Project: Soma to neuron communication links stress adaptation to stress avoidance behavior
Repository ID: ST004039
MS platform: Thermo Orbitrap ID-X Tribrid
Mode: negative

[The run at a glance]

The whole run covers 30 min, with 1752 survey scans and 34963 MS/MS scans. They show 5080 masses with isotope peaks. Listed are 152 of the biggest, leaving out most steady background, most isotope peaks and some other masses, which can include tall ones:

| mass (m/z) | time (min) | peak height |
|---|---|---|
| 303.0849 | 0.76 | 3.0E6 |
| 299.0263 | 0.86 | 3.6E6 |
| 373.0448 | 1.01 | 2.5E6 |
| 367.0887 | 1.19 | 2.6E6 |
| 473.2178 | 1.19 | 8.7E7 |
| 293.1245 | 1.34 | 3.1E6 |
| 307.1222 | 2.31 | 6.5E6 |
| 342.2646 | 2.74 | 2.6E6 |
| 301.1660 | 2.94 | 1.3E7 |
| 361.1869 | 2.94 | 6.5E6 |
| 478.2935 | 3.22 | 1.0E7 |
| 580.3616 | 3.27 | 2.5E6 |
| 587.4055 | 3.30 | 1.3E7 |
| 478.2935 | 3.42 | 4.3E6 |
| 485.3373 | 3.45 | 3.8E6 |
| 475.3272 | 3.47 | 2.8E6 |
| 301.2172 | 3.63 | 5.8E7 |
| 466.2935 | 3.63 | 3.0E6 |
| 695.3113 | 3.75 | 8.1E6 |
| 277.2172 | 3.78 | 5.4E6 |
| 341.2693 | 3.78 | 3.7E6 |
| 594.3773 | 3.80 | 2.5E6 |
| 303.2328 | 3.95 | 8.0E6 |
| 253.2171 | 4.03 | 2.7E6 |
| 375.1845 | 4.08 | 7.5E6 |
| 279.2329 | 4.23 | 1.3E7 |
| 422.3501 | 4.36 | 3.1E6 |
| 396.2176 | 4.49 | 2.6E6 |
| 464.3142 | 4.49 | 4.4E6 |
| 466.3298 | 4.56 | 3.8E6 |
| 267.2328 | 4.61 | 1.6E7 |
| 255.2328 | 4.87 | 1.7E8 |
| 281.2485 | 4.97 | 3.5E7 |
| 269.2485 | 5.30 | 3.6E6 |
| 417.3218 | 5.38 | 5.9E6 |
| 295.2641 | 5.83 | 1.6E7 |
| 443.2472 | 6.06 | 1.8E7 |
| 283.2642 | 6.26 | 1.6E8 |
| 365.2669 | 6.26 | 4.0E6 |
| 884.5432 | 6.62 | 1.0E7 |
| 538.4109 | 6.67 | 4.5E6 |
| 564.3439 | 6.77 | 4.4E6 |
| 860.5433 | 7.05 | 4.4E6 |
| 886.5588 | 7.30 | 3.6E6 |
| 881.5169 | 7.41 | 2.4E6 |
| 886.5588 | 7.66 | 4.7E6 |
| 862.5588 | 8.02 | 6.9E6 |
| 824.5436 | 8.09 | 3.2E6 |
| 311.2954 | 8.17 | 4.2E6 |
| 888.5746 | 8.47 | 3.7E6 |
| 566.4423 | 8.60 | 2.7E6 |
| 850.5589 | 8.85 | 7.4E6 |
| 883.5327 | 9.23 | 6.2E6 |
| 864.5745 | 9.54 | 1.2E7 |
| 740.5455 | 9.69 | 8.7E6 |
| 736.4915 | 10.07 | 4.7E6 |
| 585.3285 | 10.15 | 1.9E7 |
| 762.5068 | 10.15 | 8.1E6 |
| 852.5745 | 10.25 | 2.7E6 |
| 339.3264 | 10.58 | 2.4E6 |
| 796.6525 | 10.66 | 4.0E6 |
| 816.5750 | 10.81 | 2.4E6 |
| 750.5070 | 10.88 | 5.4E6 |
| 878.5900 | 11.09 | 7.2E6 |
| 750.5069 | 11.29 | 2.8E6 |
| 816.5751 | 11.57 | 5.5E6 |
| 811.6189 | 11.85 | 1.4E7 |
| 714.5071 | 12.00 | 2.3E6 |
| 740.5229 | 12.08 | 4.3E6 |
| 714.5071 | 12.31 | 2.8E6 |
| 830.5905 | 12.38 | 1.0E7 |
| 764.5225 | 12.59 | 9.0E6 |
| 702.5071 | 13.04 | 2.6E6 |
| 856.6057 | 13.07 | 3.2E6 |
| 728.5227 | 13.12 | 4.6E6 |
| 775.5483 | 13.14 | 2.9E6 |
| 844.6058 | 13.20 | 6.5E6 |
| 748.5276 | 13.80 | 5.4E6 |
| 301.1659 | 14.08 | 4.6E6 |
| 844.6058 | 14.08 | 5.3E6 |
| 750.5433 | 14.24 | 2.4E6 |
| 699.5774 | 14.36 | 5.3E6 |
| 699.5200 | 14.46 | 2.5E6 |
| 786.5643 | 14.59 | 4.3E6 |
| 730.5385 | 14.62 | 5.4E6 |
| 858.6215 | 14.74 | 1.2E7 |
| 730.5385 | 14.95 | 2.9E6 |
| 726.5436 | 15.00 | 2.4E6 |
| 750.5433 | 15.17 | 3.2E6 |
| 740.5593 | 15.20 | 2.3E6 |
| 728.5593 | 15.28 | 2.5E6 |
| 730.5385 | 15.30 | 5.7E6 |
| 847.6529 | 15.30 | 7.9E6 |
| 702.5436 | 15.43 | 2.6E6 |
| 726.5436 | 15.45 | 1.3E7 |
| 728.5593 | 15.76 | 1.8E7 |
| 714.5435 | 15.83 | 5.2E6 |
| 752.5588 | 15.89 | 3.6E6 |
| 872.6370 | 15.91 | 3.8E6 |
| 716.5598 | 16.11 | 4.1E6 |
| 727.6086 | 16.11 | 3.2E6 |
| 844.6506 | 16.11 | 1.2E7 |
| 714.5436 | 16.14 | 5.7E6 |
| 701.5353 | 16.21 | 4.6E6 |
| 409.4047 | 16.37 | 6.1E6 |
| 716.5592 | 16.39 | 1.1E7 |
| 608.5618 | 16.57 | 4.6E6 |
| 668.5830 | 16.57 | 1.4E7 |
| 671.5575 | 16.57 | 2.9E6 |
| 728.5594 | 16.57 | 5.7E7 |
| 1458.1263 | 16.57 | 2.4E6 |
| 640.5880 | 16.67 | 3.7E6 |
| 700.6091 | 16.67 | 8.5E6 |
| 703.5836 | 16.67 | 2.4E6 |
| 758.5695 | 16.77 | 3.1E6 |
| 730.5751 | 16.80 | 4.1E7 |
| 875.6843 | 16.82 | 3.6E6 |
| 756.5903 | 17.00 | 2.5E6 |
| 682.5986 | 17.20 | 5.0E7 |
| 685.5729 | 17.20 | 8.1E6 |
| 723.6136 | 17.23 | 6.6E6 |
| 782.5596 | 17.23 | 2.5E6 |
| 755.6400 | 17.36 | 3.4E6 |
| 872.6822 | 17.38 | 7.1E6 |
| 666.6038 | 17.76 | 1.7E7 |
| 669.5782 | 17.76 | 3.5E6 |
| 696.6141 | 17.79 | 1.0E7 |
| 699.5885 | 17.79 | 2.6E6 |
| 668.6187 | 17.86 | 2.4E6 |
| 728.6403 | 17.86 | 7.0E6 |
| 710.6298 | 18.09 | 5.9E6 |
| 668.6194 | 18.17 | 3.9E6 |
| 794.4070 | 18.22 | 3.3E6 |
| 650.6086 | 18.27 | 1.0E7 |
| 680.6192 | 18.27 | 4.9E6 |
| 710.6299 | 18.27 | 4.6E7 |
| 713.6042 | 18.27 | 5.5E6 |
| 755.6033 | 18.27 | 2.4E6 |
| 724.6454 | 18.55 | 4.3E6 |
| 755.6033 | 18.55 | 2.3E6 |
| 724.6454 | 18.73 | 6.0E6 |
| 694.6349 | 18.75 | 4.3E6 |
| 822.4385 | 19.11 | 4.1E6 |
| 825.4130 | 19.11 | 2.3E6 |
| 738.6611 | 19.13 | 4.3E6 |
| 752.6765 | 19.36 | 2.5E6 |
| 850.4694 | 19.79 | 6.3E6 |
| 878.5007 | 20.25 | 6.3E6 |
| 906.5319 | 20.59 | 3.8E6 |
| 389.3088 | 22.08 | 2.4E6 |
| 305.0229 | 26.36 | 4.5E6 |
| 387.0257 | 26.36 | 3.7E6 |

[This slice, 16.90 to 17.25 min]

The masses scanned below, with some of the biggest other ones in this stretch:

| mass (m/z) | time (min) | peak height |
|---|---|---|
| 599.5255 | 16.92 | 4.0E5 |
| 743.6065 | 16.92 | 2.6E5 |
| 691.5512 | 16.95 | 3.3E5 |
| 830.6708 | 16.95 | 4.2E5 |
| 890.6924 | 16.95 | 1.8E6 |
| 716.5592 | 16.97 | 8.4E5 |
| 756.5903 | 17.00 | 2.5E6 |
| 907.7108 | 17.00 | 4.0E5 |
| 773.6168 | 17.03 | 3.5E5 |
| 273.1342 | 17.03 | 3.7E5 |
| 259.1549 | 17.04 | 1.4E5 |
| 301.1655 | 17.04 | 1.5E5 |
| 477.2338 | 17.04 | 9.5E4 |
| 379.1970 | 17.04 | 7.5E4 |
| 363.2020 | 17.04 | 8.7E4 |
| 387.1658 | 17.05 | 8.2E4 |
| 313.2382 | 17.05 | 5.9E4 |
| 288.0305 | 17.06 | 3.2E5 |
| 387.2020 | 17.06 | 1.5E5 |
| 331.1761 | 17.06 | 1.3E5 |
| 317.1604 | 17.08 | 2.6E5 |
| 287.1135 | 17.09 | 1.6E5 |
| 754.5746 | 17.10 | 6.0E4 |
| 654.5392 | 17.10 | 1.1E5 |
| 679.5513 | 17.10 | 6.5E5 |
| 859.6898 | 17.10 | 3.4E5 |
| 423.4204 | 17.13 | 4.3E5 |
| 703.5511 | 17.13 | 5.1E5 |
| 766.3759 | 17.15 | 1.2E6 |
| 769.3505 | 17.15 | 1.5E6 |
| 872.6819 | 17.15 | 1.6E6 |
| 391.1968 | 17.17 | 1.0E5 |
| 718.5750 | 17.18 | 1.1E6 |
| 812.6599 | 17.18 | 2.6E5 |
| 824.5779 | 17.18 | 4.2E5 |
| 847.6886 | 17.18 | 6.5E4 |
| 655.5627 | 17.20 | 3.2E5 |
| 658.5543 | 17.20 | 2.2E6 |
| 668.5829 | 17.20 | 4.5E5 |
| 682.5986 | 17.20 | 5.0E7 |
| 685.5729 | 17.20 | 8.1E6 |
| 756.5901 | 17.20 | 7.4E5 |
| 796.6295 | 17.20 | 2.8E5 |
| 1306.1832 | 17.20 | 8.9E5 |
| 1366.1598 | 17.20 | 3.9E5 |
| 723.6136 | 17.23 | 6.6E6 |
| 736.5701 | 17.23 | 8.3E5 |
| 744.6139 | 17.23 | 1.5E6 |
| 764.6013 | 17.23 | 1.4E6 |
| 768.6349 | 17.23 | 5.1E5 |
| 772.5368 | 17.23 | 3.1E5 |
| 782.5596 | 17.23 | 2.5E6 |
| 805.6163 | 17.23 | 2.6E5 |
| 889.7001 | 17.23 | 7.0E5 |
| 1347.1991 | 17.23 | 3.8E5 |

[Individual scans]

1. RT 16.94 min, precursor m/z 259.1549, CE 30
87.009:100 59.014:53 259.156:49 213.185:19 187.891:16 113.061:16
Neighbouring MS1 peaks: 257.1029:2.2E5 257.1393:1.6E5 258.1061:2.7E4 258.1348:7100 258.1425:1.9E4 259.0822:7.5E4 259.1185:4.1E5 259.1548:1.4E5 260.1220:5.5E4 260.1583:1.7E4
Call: Ion formula C13H23O5-; adduct and structure open.
Fragment ions:
  259.156 C13H23O5- (precursor)
  113.061 C6H9O2-
  87.009 C3H3O3-
  59.014 C2H3O2-

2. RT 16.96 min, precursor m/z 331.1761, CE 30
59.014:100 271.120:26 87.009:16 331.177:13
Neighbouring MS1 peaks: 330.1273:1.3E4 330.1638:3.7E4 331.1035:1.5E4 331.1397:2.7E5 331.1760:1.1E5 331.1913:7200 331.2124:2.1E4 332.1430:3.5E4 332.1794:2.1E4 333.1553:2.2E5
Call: Ion formula C16H27O7-; adduct and structure open.
Fragment ions:
  331.177 C16H27O7- (precursor)
  87.009 C3H3O3-
  59.014 C2H3O2-

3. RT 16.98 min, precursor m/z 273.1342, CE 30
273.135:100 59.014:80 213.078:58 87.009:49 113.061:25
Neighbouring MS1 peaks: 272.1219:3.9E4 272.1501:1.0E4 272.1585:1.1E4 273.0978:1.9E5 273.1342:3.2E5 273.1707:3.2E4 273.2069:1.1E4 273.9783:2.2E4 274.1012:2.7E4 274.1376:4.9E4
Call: Ion formula C13H21O6-; adduct and structure open.
Fragment ions:
  273.135 C13H21O6- (precursor)
  213.078 C10H13O5- loss of C3H8O
  113.061 C6H9O2-
  87.009 C3H3O3-
  59.014 C2H3O2-

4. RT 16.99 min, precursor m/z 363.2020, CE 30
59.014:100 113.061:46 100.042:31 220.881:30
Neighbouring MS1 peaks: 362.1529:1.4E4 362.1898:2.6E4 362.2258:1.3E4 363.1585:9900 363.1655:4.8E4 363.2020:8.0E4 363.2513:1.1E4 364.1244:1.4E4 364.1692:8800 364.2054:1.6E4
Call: Ion formula C17H31O8-; adduct and structure open.
Fragment ions:
  113.061 C6H9O2-
  59.014 C2H3O2-

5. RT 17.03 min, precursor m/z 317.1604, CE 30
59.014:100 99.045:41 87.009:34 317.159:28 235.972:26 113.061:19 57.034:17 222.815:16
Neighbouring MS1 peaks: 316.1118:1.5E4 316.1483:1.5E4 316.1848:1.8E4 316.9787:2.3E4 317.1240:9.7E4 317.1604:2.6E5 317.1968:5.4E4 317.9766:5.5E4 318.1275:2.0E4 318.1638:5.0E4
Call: Best ion formula, uncertain: C15H25O7-.
Fragment ions:
  317.159 C15H25O7- (precursor)
  113.061 C6H9O2-
  99.045 C5H7O2-
  87.009 C3H3O3-
  59.014 C2H3O2-
  57.034 C3H5O-

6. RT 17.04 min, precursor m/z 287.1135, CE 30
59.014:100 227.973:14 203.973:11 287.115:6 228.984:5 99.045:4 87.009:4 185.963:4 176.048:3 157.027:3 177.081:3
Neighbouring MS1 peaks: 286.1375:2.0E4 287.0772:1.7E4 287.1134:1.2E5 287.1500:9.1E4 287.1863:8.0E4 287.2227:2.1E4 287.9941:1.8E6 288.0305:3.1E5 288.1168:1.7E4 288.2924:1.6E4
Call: Best ion formula, uncertain: C13H19O7-. The spectrum may be mixed.
Fragment ions:
  287.115 C13H19O7- (precursor)
  99.045 C5H7O2-
  87.009 C3H3O3-
  59.014 C2H3O2-

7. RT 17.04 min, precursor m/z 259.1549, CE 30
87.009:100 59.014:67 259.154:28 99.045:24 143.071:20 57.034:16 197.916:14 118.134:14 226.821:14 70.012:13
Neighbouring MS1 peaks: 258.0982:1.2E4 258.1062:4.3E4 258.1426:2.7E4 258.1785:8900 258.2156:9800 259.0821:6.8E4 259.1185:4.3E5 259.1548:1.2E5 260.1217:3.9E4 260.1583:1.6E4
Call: Ion formula C13H23O5-; adduct and structure open.
Fragment ions:
  259.154 C13H23O5- (precursor)
  143.071 C7H11O3-
  99.045 C5H7O2-
  87.009 C3H3O3-
  59.014 C2H3O2-
  57.034 C3H5O-

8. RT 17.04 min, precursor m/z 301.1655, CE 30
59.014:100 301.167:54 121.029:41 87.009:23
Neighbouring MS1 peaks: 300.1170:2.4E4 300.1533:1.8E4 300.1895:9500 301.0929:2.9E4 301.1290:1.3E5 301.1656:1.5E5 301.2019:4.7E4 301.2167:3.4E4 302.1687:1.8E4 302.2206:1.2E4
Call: Ion formula C15H25O6-; adduct and structure open.
Fragment ions:
  301.167 C15H25O6- (precursor)
  121.029 C7H5O2-
  87.009 C3H3O3-
  59.014 C2H3O2-

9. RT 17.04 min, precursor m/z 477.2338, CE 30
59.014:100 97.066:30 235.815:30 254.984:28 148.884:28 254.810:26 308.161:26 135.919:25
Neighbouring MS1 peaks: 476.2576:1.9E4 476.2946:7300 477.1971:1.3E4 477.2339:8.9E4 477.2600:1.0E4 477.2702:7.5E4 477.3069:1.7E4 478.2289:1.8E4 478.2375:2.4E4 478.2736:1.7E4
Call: Best ion formula, uncertain: C22H37O11-. A better scan would help confirm this. The spectrum may be mixed.

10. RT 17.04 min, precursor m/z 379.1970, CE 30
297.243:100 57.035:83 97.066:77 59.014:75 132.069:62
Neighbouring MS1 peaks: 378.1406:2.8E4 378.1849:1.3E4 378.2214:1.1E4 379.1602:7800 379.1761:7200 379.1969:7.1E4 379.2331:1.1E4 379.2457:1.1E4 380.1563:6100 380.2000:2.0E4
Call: Ion formula C17H31O9-; adduct and structure open. A better scan would help confirm this.
Fragment ions:
  97.066 C6H9O-
  59.014 C2H3O2-
  57.035 C3H5O-

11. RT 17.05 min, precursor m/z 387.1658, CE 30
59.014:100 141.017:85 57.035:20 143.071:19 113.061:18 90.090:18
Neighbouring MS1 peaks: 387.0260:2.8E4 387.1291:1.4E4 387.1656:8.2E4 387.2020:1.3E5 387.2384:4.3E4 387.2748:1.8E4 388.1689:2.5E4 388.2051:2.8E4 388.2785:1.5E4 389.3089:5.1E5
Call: Best ion formula, uncertain: C18H27O9-. A better scan would help confirm this. The spectrum may be mixed.
Fragment ions:
  143.071 C7H11O3-
  113.061 C6H9O2-
  59.014 C2H3O2-
  57.035 C3H5O-

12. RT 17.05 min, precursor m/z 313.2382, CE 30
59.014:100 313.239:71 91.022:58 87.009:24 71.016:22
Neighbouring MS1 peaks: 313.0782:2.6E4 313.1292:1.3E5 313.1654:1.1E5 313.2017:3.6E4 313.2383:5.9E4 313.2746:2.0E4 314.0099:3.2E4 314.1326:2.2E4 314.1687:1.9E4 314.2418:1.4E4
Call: Best ion formula, uncertain: C18H33O4-. The spectrum may be mixed.
Fragment ions:
  313.239 C18H33O4- (precursor)
  87.009 C3H3O3-
  59.014 C2H3O2-

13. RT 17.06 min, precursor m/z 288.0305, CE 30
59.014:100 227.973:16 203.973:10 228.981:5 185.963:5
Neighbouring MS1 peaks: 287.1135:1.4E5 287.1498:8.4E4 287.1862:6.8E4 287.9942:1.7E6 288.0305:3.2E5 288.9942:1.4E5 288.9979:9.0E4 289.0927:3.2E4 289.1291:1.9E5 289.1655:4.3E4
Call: Tentative formulas, best first: C7H15NO7PS- 0.17. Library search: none. The spectrum may be mixed.

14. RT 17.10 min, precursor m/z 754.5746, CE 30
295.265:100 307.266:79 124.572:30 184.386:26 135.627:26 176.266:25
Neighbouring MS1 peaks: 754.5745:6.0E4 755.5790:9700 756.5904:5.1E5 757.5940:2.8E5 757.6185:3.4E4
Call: Likely formula C43H82NO7P ([M-H]-, ion C43H81NO7P-).

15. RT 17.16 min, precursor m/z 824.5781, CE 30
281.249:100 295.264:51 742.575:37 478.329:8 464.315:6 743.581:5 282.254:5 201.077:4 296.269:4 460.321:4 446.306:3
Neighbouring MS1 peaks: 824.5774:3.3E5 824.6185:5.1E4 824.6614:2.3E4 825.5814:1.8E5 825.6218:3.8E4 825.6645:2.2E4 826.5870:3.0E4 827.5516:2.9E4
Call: Tentatively the lipid PE O-38:2 (C43H84NO7P, [M-H+HCOONa]-). This ion alone may not settle the call.
Fragment ions:
  478.329 C22H50NNaO6P-
  464.315 C23H47NO6P-
  295.264 C19H35O2-
  281.249 C18H33O2-
  201.077 C9H13O5-

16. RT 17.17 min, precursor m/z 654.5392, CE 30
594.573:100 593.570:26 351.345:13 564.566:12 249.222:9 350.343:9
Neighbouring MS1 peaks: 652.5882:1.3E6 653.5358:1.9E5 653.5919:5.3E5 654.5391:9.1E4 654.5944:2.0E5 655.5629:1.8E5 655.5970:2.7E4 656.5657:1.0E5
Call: Likely inorganic or metal-containing ion. The spectrum may be mixed.

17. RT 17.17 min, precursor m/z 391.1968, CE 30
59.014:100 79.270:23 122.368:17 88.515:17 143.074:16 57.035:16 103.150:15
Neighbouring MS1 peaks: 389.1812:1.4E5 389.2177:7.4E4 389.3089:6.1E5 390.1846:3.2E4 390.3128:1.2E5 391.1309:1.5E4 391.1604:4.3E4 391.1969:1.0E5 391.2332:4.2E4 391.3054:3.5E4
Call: Best ion formula, uncertain: C18H31O9-. The spectrum may be mixed.
Fragment ions:
  59.014 C2H3O2-
  57.035 C3H5O-

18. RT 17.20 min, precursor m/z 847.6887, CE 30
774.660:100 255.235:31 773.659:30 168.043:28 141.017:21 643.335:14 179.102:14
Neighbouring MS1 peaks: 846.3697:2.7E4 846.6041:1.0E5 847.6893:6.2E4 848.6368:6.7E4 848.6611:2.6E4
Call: [M+CH3COO]- of SM 40:0;O2, C45H93N2O6P. A better scan would help confirm this.
Fragment ions:
  168.043 C4H11NO4P-

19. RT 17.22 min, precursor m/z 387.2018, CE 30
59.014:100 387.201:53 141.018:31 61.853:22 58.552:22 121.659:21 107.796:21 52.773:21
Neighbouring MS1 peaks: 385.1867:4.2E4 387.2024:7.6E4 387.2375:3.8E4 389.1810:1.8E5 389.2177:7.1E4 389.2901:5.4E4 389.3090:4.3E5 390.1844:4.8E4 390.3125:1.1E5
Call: Ion formula C19H31O8-; adduct and structure open. A better scan would help confirm this.

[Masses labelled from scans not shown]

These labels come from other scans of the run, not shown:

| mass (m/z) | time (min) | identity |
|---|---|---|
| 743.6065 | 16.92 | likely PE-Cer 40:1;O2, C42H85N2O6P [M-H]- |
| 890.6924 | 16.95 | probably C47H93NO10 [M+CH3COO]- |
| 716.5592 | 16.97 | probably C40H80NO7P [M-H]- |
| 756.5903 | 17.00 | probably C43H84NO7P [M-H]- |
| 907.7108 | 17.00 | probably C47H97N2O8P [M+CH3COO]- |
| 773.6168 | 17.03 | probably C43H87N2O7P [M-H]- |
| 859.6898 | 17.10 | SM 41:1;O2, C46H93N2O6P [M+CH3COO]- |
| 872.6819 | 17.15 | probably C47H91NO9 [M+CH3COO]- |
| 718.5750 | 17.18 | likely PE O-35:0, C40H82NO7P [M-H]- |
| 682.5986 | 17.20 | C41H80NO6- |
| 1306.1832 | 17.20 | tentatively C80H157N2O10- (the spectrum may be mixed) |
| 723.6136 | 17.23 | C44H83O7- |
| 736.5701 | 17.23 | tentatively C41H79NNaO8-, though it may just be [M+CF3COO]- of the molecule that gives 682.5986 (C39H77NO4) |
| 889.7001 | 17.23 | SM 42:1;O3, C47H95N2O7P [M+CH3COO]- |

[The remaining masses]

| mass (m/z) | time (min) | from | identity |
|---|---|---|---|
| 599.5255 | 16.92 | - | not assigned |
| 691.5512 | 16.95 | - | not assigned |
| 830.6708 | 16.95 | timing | probably [M-H]- of the molecule that gives 890.6924 (C47H93NO10) |
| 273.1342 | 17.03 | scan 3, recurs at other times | C13H21O6- (perhaps background, or a peak's tail) |
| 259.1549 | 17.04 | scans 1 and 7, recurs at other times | C13H23O5- (perhaps background, or a peak's tail) |
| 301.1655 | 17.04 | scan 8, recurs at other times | C15H25O6- (perhaps background, or a peak's tail) |
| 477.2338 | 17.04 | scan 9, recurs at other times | tentatively C22H37O11- (the spectrum may be mixed) (perhaps background, or a peak's tail) |
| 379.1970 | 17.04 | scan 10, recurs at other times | probably C17H31O9- (perhaps background, or a peak's tail) |
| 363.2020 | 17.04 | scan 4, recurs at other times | C17H31O8- (perhaps background, or a peak's tail) |
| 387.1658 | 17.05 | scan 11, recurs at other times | tentatively C18H27O9- (the spectrum may be mixed) (perhaps background, or a peak's tail) |
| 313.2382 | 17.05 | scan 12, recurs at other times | tentatively C18H33O4- (the spectrum may be mixed) (perhaps background, or a peak's tail) |
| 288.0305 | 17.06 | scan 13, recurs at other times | not assigned (perhaps background, or a peak's tail) |
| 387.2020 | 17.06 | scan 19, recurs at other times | probably C19H31O8- (perhaps background, or a peak's tail) |
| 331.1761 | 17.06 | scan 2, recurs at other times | C16H27O7- (perhaps background, or a peak's tail) |
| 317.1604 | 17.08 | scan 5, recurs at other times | tentatively C15H25O7- (perhaps background, or a peak's tail) |
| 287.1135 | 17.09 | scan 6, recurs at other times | tentatively C13H19O7- (the spectrum may be mixed) (perhaps background, or a peak's tail) |
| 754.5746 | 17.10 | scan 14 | probably C43H82NO7P [M-H]- |
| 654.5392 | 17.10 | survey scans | probably an isotope peak of 653.5358 |
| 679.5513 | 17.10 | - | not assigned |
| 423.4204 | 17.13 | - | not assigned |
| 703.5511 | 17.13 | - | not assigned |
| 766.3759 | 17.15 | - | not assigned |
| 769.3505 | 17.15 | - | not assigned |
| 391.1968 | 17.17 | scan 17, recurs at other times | tentatively C18H31O9- (the spectrum may be mixed) (perhaps background, or a peak's tail) |
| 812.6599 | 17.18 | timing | probably [M-H]- of the molecule that gives 872.6819 (C47H91NO9) |
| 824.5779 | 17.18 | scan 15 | tentatively PE O-38:2, C43H84NO7P [M-H+HCOONa]- |
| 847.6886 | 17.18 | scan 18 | likely SM 40:0;O2, C45H93N2O6P [M+CH3COO]- |
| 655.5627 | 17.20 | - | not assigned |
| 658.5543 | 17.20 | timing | probably [M+Cl]- of the molecule that gives 682.5986 (C39H77NO4) |
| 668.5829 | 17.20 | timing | probably [M+HCOO]- of the molecule that gives 682.5986 (C39H77NO4) |
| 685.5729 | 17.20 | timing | probably [M+NO3]- of the molecule that gives 682.5986 (C39H77NO4) |
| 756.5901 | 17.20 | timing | probably [M-H]- of the molecule that gives 824.5779 (tentatively PE O-38:2) |
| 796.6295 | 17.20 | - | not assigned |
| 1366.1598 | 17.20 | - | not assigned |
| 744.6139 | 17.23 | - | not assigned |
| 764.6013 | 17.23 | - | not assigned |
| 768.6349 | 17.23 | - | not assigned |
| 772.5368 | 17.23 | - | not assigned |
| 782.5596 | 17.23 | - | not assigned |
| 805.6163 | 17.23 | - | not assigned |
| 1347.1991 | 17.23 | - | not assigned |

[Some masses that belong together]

- At 16.95 min, 2 masses probably come from one molecule, C47H93NO10: 890.6924 [M+CH3COO]- and 830.6708 [M-H]-.
- At 17.15 min, 2 masses probably come from one molecule, C47H91NO9: 872.6819 [M+CH3COO]- and 812.6599 [M-H]-.
- At 17.18 min, 2 masses probably come from one molecule, tentatively PE O-38:2 (C43H84NO7P): 824.5779 [M-H+HCOONa]- and 756.5901 [M-H]-.
- At 17.20 min, 4 masses probably come from one molecule, C39H77NO4: 682.5986 [M+CH3COO]-, 668.5829 [M+HCOO]-, 658.5543 [M+Cl]- and 685.5729 [M+NO3]-.